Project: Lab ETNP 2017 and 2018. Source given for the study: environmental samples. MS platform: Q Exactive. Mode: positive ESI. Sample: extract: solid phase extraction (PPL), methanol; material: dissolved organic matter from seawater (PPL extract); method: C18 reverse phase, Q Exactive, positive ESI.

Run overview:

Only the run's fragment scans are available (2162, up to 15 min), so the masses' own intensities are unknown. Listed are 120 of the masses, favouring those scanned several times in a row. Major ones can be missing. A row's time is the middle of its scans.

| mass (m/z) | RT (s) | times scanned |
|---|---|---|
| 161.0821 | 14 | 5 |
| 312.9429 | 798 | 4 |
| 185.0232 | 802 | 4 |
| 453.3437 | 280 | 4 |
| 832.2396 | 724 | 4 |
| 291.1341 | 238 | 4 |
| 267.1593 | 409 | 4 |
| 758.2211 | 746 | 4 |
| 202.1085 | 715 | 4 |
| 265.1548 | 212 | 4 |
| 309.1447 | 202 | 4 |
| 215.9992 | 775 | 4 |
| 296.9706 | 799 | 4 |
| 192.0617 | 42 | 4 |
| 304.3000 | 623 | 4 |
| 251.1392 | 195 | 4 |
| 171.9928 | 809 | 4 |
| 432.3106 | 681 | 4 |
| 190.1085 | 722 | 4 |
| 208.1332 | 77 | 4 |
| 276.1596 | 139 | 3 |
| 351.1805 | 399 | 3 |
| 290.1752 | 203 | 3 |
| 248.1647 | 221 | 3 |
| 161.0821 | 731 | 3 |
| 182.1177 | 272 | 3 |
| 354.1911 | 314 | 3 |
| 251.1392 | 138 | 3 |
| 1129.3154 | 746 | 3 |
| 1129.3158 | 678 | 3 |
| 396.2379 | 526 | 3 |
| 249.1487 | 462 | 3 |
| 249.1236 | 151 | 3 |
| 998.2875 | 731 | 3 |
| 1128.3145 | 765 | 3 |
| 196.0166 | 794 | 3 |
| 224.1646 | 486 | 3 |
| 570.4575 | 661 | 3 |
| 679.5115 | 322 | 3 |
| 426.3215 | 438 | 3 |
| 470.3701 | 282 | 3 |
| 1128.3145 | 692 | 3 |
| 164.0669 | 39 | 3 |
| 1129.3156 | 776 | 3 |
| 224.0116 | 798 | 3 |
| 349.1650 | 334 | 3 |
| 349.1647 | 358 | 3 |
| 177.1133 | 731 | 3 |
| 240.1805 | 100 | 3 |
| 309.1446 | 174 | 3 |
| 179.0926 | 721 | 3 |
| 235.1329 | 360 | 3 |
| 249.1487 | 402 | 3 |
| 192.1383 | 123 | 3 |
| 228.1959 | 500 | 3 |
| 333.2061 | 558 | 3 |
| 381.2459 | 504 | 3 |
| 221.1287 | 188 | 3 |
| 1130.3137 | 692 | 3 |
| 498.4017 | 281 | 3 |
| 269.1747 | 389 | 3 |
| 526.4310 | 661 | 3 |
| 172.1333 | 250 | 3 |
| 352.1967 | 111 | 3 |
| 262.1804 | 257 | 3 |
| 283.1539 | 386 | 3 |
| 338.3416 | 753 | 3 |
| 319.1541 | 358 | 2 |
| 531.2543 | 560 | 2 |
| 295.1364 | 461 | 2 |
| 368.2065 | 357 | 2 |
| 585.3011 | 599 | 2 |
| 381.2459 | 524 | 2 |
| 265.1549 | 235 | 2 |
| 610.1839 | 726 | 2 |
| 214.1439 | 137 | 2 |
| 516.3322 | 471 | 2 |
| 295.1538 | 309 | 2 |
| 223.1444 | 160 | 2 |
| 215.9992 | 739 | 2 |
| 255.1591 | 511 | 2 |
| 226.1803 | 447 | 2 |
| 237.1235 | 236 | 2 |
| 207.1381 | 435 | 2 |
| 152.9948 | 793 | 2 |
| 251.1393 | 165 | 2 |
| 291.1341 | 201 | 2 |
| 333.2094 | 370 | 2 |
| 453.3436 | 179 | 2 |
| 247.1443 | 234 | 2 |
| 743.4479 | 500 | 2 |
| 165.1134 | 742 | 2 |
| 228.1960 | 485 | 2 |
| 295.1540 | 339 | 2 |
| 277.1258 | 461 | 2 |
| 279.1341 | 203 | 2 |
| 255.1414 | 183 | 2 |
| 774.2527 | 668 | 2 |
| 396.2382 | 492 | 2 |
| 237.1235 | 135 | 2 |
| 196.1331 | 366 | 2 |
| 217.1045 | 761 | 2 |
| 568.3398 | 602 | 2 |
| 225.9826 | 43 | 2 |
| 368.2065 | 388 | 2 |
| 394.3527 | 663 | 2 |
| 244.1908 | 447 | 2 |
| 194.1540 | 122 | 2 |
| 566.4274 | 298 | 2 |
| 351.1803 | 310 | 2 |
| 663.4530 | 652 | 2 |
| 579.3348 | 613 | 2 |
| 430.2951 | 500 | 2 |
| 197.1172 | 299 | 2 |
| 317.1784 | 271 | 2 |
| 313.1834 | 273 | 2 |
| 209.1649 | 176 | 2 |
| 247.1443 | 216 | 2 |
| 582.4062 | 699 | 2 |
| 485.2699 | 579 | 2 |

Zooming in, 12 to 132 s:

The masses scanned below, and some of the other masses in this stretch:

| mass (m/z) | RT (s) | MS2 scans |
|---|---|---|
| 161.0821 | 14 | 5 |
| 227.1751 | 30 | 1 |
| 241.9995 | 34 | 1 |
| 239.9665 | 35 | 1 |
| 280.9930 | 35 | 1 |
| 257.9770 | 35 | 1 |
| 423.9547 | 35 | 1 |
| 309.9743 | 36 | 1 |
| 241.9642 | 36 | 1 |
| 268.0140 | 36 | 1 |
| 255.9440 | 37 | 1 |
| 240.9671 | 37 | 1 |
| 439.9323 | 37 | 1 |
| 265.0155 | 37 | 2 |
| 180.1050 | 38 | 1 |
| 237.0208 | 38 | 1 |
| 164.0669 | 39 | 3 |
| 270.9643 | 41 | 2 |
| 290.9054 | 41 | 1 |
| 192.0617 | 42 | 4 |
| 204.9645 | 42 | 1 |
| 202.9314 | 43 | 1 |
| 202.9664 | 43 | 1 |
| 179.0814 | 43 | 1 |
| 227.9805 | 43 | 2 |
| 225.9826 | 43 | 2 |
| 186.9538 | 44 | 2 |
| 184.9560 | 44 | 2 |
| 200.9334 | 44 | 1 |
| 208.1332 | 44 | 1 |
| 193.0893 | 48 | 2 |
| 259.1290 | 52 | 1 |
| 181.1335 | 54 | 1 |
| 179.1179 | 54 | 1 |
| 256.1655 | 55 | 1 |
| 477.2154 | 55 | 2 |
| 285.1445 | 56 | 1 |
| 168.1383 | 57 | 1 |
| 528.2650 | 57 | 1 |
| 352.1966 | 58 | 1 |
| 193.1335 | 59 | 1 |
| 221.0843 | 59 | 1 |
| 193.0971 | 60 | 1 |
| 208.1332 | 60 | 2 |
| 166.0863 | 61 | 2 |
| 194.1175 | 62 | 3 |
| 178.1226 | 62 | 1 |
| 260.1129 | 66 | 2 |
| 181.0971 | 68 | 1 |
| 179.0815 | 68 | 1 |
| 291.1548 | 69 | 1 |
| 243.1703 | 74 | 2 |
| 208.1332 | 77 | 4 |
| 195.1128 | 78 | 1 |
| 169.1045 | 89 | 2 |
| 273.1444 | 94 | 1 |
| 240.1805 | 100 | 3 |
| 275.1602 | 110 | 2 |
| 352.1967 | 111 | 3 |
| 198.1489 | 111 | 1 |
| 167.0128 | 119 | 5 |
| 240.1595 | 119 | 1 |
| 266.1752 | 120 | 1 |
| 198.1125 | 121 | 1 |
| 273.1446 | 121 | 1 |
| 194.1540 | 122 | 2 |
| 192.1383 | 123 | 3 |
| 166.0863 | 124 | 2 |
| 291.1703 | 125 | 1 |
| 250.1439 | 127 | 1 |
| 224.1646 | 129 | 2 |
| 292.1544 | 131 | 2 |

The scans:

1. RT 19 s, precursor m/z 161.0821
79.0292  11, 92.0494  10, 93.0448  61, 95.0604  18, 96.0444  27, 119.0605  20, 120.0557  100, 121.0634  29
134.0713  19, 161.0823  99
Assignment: The ion is C8H9N4+. (p = 1.00).
Fragment ions:
- 161.0823: precursor
- 134.0713: C7H8N3+
- 121.0634: C6H7N3+•
- 120.0557: C6H6N3+
- 119.0605: C7H7N2+
- 95.0604: C5H7N2+
- 93.0448: C5H5N2+
- 92.0494: C6H6N+
- 79.0292: C4H3N2+

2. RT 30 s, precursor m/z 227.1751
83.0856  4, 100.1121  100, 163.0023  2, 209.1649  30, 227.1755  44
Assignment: The ion is C12H23N2O2+. (p = 1.00).
Fragment ions:
- 227.1755: precursor
- 209.1649: C12H21N2O+
- 100.1121: C6H14N+

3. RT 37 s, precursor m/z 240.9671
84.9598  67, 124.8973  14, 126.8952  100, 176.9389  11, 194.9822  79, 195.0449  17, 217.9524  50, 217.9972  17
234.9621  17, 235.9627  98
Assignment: Reads as inorganic or metal-containing ion. (p = 0.80)

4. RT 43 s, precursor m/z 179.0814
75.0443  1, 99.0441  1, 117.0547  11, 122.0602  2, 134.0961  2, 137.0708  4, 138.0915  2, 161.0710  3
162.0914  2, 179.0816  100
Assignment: Ion formula probably C9H11N2O2+.

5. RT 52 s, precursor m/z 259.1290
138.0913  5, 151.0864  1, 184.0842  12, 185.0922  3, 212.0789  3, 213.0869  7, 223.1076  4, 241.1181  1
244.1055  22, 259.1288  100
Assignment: Likely formula C11H18N2O5 ([M+H]+, ion C11H19N2O5+). (p = 0.99).
Fragment ions:
- 259.1288: precursor
- 244.1055: C10H16N2O5+•
- 241.1181: C11H17N2O4+
- 223.1076: C11H15N2O3+
- 213.0869: C9H13N2O4+
- 212.0789: C9H12N2O4+•
- 185.0922: C8H13N2O3+
- 184.0842: C8H12N2O3+•
- 151.0864: C8H11N2O+
- 138.0913: C8H12NO+
Candidates for C11H18N2O5 [M+H]+, with the chance of each:
- aplysiapalythine C, CN=C1CC(O)(CO)CC(NCC(=O)O)=C1OC, p=29%
- COC1=C(NC=C(O)CO)CC(O)(CO)CC1=N (in silico), p=6%
- something else, p=65%

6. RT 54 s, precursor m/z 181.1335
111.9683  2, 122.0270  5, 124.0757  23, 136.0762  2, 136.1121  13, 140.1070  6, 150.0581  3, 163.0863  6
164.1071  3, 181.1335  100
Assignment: The ion is C10H17N2O+. (p = 0.98).
Fragment ions:
- 181.1335: precursor
- 164.1071: C10H14NO+
- 140.1070: C8H14NO+
- 136.1121: C9H14N+
- 136.0762: C8H10NO+
- 124.0757: C7H10NO+

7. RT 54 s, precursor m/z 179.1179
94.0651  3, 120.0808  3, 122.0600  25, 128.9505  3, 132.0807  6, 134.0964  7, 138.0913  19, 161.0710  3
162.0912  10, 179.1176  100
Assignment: The ion is C10H15N2O+. (p = 1.00).
Fragment ions:
- 179.1176: precursor
- 162.0912: C10H12NO+
- 138.0913: C8H12NO+
- 134.0964: C9H12N+
- 132.0807: C9H10N+
- 122.0600: C7H8NO+
- 120.0808: C8H10N+
- 94.0651: C6H8N+

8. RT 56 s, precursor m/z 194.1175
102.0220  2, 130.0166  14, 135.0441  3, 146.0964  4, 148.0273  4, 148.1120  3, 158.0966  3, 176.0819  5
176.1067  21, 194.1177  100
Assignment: The ion is C11H16NO2+. (p = 0.99).
Fragment ions:
- 194.1177: precursor
- 176.1067: C11H14NO+
- 158.0966: C11H12N+
- 148.1120: C10H14N+
- 146.0964: C10H12N+
- 135.0441: C8H7O2+

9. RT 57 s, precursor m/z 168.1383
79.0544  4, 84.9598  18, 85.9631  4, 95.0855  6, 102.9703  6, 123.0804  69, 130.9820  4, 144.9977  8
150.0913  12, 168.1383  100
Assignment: The ion is C10H18NO+. (p = 0.99).
Fragment ions:
- 168.1383: precursor
- 123.0804: C8H11O+
- 95.0855: C7H11+
- 79.0544: C6H7+

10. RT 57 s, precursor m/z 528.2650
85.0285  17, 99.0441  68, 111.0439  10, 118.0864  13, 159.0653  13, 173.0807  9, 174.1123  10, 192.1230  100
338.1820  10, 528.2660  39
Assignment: Likely formula C22H41NO13 ([M+H]+, ion C22H42NO13+). (p = 0.94). Class: Organooxygen compounds.
Fragment ions:
- 528.2660: precursor
- 338.1820: C14H28NO8+
- 192.1230: C8H18NO4+
- 174.1123: C8H16NO3+
- 173.0807: C8H13O4+
- 159.0653: C7H11O4+
- 118.0864: C5H12NO2+
- 111.0439: C6H7O2+
- 99.0441: C5H7O2+
- 85.0285: C4H5O2+

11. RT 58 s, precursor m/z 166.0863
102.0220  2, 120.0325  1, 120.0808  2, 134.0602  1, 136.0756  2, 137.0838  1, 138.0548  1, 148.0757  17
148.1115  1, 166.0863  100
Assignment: Likely formula C9H11NO2 ([M+H]+, ion C9H12NO2+). (p = 0.95).
Fragment ions:
- 166.0863: precursor
- 148.0757: C9H10NO+
- 138.0548: C7H8NO2+
- 136.0756: C8H10NO+
- 134.0602: C8H8NO+
- 120.0808: C8H10N+

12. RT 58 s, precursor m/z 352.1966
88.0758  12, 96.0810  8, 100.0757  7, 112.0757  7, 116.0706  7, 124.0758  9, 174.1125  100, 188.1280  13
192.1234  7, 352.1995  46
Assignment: The ion is C15H30NO8+. (p = 1.00). Class: Organooxygen compounds.
Fragment ions:
- 352.1995: precursor
- 192.1234: C8H18NO4+
- 188.1280: C9H18NO3+
- 174.1125: C8H16NO3+
- 124.0758: C7H10NO+
- 116.0706: C5H10NO2+
- 112.0757: C6H10NO+
- 100.0757: C5H10NO+
- 96.0810: C6H10N+
- 88.0758: C4H10NO+

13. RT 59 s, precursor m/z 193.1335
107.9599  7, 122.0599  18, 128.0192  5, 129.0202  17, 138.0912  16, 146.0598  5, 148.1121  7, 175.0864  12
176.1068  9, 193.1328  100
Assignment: The ion is C11H17N2O+. (p = 0.98).
Fragment ions:
- 193.1328: precursor
- 176.1068: C11H14NO+
- 148.1121: C10H14N+
- 138.0912: C8H12NO+
- 122.0599: C7H8NO+

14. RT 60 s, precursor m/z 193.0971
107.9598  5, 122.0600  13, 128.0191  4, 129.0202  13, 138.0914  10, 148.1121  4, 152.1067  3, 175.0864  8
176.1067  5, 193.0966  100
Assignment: The ion is C10H13N2O2+. (p = 0.99).
Fragment ions:
- 193.0966: precursor
- 175.0864: C10H11N2O+
- 138.0914: C8H12NO+
- 122.0600: C7H8NO+

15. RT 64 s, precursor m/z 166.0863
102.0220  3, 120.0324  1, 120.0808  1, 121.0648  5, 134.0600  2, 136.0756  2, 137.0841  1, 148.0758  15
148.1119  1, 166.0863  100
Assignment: Likely formula C9H11NO2 ([M+H]+, ion C9H12NO2+). (p = 0.94).
Fragment ions:
- 166.0863: precursor
- 148.0758: C9H10NO+
- 136.0756: C8H10NO+
- 134.0600: C8H8NO+
- 121.0648: C8H9O+
- 120.0808: C8H10N+

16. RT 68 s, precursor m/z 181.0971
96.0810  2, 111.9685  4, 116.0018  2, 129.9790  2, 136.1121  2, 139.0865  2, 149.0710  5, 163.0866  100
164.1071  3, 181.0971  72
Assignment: The ion is C9H13N2O2+. (p = 1.00).
Fragment ions:
- 181.0971: precursor
- 163.0866: C9H11N2O+
- 149.0710: C8H9N2O+

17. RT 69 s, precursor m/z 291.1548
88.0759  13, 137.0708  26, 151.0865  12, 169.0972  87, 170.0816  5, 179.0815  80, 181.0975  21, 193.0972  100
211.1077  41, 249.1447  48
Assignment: Likely formula C12H22N2O6 ([M+H]+, ion C12H23N2O6+). (p = 0.96).
Fragment ions:
- 249.1447: C10H21N2O5+
- 211.1077: C10H15N2O3+
- 193.0972: C10H13N2O2+
- 181.0975: C9H13N2O2+
- 179.0815: C9H11N2O2+
- 170.0816: C8H12NO3+
- 169.0972: C8H13N2O2+
- 151.0865: C8H11N2O+
- 137.0708: C7H9N2O+
- 88.0759: C4H10NO+

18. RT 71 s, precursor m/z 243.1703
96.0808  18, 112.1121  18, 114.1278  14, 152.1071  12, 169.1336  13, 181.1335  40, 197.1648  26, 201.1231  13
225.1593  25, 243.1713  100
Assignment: The ion is C12H23N2O3+. (p = 0.98).
Fragment ions:
- 243.1713: precursor
- 225.1593: C12H21N2O2+
- 201.1231: C9H17N2O3+
- 197.1648: C11H21N2O+
- 181.1335: C10H17N2O+
- 169.1336: C9H17N2O+
- 152.1071: C9H14NO+
- 114.1278: C7H16N+
- 112.1121: C7H14N+
- 96.0808: C6H10N+

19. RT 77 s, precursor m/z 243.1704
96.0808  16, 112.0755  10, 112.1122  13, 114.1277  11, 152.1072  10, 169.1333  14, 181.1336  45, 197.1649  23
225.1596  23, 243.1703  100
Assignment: The ion is C12H23N2O3+. (p = 0.98).
Fragment ions:
- 243.1703: precursor
- 225.1596: C12H21N2O2+
- 197.1649: C11H21N2O+
- 181.1336: C10H17N2O+
- 169.1333: C9H17N2O+
- 152.1072: C9H14NO+
- 114.1277: C7H16N+
- 112.1122: C7H14N+
- 112.0755: C6H10NO+
- 96.0808: C6H10N+

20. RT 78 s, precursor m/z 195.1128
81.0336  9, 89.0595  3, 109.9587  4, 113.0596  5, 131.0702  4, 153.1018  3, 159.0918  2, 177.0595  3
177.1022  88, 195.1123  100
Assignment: The ion is C10H15N2O2+. (p = 0.99).
Fragment ions:
- 195.1123: precursor
- 177.1022: C10H13N2O+
- 113.0596: C6H9O2+
- 81.0336: C5H5O+

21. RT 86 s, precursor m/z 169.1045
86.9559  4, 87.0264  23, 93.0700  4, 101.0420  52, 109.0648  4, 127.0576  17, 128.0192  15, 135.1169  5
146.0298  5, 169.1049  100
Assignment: The ion is C10H17S+. (p = 1.00).
Fragment ions:
- 169.1049: precursor
- 135.1169: C10H15+
- 127.0576: C7H11S+
- 101.0420: C5H9S+
- 93.0700: C7H9+
- 87.0264: C4H7S+

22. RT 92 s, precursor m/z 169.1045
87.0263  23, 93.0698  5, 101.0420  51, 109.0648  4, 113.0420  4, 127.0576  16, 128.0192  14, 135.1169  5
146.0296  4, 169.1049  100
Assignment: The ion is C10H17S+. (p = 1.00).
Fragment ions:
- 169.1049: precursor
- 135.1169: C10H15+
- 127.0576: C7H11S+
- 113.0420: C6H9S+
- 101.0420: C5H9S+
- 93.0698: C7H9+
- 87.0263: C4H7S+

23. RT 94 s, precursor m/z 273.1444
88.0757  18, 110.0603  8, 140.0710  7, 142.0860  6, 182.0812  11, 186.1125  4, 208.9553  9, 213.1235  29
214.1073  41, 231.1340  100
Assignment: The ion is C12H21N2O5+. (p = 0.99).
Fragment ions:
- 231.1340: C10H19N2O4+
- 214.1073: C10H16NO4+
- 213.1235: C10H17N2O3+
- 186.1125: C9H16NO3+
- 182.0812: C9H12NO3+
- 142.0860: C7H12NO2+
- 140.0710: C7H10NO2+
- 110.0603: C6H8NO+
- 88.0757: C4H10NO+

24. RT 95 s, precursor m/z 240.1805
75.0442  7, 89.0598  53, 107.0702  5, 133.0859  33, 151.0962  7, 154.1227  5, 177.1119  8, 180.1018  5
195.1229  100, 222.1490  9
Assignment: Likely formula C10H22O5 ([M+NH4]+, ion C10H26NO5+). (p = 0.92). Class: Organooxygen compounds.
Fragment ions:
- 195.1229: C8H19O5+
- 177.1119: C8H17O4+
- 154.1227: C9H16NO+
- 151.0962: C6H15O4+
- 107.0702: C4H11O3+
- 89.0598: C4H9O2+
- 75.0442: C3H7O2+
Candidates for C10H22O5 [M+NH4]+, with the chance of each:
- 3,6,9,12-Tetraoxatetradecan-1-ol, CCOCCOCCOCCOCCO, p=43%
- something else, p=57%

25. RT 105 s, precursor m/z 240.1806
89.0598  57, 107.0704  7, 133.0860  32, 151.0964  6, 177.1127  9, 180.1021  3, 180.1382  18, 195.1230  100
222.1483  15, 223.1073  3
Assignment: Likely formula C10H22O5 ([M+NH4]+, ion C10H26NO5+). (p = 0.92). Class: Organooxygen compounds.
Fragment ions:
- 195.1230: C8H19O5+
- 177.1127: C8H17O4+
- 151.0964: C6H15O4+
- 107.0704: C4H11O3+
- 89.0598: C4H9O2+
Candidates for C10H22O5 [M+NH4]+, with the chance of each:
- 3,6,9,12-Tetraoxatetradecan-1-ol, CCOCCOCCOCCOCCO, p=43%
- something else, p=57%

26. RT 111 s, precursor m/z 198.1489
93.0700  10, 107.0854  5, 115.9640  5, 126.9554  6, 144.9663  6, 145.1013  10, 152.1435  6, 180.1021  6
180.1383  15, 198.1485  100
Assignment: The ion is C11H20NO2+. (p = 0.99).
Fragment ions:
- 198.1485: precursor
- 180.1383: C11H18NO+
- 152.1435: C10H18N+
- 145.1013: C11H13+
- 107.0854: C8H11+
- 93.0700: C7H9+

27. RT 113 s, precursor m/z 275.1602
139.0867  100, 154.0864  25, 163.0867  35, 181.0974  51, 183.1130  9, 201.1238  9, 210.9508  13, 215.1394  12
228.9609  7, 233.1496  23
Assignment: The ion is C12H23N2O5+. (p = 0.95).
Fragment ions:
- 233.1496: C10H21N2O4+
- 215.1394: C10H19N2O3+
- 201.1238: C9H17N2O3+
- 183.1130: C9H15N2O2+
- 181.0974: C9H13N2O2+
- 163.0867: C9H11N2O+
- 154.0864: C8H12NO2+
- 139.0867: C7H11N2O+

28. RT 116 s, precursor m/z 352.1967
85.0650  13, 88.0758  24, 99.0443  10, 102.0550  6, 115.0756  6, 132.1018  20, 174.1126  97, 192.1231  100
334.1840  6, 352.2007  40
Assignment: The ion is C15H30NO8+. (p = 0.99).
Fragment ions:
- 352.2007: precursor
- 192.1231: C8H18NO4+
- 174.1126: C8H16NO3+
- 132.1018: C6H14NO2+
- 115.0756: C6H11O2+
- 102.0550: C4H8NO2+
- 99.0443: C5H7O2+
- 88.0758: C4H10NO+
- 85.0650: C5H9O+

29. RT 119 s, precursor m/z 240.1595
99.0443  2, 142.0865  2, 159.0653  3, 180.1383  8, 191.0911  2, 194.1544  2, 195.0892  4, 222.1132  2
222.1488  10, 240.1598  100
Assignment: Likely formula C13H21NO3 ([M+H]+, ion C13H22NO3+). (p = 0.72).
Fragment ions:
- 240.1598: precursor
- 222.1488: C13H20NO2+
- 194.1544: C12H20NO+
- 180.1383: C11H18NO+
- 142.0865: C7H12NO2+
- 99.0443: C5H7O2+

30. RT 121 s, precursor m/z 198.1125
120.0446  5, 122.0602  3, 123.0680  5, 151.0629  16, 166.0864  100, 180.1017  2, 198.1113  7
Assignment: Likely formula C10H15NO3 ([M+H]+, ion C10H16NO3+). (p = 0.98).
Fragment ions:
- 198.1113: precursor
- 166.0864: C9H12NO2+
- 151.0629: C8H9NO2+•
- 120.0446: C7H6NO+

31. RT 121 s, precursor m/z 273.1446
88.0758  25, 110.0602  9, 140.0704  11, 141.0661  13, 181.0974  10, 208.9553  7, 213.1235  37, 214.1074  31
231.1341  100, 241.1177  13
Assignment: The ion is C12H21N2O5+. (p = 0.99).
Fragment ions:
- 241.1177: C11H17N2O4+
- 231.1341: C10H19N2O4+
- 214.1074: C10H16NO4+
- 213.1235: C10H17N2O3+
- 181.0974: C9H13N2O2+
- 141.0661: C6H9N2O2+
- 140.0704: C7H10NO2+
- 110.0602: C6H8NO+
- 88.0758: C4H10NO+

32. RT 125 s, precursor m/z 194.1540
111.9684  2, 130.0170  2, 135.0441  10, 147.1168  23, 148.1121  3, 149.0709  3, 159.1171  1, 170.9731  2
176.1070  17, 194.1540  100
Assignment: Likely formula C12H19NO ([M+H]+, ion C12H20NO+).

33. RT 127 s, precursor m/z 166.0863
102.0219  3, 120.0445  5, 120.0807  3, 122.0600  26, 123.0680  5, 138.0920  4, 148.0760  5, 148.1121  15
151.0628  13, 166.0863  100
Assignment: The ion is C9H12NO2+. (p = 1.00).
Fragment ions:
- 166.0863: precursor
- 151.0628: C8H9NO2+•
- 148.0760: C9H10NO+
- 138.0920: C8H12NO+
- 123.0680: C7H9NO+•
- 122.0600: C7H8NO+
- 120.0807: C8H10N+
- 120.0445: C7H6NO+

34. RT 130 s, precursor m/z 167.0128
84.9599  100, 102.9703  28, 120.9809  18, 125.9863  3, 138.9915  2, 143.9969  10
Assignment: Reads as inorganic or metal-containing ion. (p = 0.80)

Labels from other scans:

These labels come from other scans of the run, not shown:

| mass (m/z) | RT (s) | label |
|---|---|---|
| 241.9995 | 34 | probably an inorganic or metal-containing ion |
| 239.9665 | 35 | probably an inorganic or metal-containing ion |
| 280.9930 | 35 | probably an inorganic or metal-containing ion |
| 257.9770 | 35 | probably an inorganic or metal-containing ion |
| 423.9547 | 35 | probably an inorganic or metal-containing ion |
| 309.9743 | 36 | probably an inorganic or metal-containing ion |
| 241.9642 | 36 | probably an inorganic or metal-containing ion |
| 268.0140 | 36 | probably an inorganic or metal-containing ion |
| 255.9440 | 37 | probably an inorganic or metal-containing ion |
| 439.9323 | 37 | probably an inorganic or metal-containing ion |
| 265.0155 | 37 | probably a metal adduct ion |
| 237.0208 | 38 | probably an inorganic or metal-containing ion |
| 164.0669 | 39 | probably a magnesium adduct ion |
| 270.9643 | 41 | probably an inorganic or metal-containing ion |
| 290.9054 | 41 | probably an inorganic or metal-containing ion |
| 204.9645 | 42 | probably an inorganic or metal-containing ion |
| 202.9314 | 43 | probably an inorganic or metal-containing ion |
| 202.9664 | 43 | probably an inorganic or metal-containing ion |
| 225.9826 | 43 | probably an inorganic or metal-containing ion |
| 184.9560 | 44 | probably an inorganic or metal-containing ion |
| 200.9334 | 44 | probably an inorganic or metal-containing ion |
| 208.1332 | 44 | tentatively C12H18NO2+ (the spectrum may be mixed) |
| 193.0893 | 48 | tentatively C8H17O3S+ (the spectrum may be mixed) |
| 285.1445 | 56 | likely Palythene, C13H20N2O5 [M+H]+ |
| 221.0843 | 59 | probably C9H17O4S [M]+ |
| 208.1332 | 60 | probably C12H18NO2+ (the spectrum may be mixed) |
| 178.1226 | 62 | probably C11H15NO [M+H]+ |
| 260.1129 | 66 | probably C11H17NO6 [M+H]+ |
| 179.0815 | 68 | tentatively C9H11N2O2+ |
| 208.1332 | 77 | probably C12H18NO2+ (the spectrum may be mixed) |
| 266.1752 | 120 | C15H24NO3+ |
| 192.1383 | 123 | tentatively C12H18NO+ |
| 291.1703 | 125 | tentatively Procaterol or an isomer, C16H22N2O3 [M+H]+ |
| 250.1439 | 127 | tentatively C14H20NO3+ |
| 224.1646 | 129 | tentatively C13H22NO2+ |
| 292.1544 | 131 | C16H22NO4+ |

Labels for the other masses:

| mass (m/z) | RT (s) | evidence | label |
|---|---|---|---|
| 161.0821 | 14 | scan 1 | C8H9N4+ |
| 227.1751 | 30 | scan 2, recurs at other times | C12H23N2O2+ (perhaps background, or a peak's tail) |
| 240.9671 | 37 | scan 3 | probably an inorganic or metal-containing ion |
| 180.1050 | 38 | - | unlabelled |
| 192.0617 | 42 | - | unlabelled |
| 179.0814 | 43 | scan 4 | tentatively C9H11N2O2+ |
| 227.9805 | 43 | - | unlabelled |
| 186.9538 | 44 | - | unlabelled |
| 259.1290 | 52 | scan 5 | probably C11H18N2O5 [M+H]+ |
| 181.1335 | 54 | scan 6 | C10H17N2O+ |
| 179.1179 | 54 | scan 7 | C10H15N2O+ |
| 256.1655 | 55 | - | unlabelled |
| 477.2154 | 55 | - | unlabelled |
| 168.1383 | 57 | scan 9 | C10H18NO+ |
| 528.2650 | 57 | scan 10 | probably C22H41NO13 [M+H]+ |
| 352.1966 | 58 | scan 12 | C15H30NO8+ |
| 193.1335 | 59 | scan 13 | C11H17N2O+ |
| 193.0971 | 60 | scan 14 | C10H13N2O2+ |
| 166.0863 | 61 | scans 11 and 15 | probably C9H11NO2 [M+H]+ |
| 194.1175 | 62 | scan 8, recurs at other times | C11H16NO2+ (perhaps background, or a peak's tail) |
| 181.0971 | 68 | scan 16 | C9H13N2O2+ |
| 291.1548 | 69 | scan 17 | probably C12H22N2O6 [M+H]+ |
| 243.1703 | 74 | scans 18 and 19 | C12H23N2O3+ |
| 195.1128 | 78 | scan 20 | C10H15N2O2+ |
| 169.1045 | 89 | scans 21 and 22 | C10H17S+ |
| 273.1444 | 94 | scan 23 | C12H21N2O5+ |
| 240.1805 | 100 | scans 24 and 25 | probably C10H22O5 [M+NH4]+ |
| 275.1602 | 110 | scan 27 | C12H23N2O5+ |
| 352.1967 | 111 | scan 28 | C15H30NO8+ |
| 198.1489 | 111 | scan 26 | C11H20NO2+ |
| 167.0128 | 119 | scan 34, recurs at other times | probably an inorganic or metal-containing ion (perhaps background, or a peak's tail) |
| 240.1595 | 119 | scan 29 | probably C13H21NO3 [M+H]+ |
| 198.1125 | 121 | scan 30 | probably C10H15NO3 [M+H]+ |
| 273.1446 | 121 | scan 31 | C12H21N2O5+ |
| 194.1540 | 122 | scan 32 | probably C12H19NO [M+H]+ |
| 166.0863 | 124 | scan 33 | C9H12NO2+ |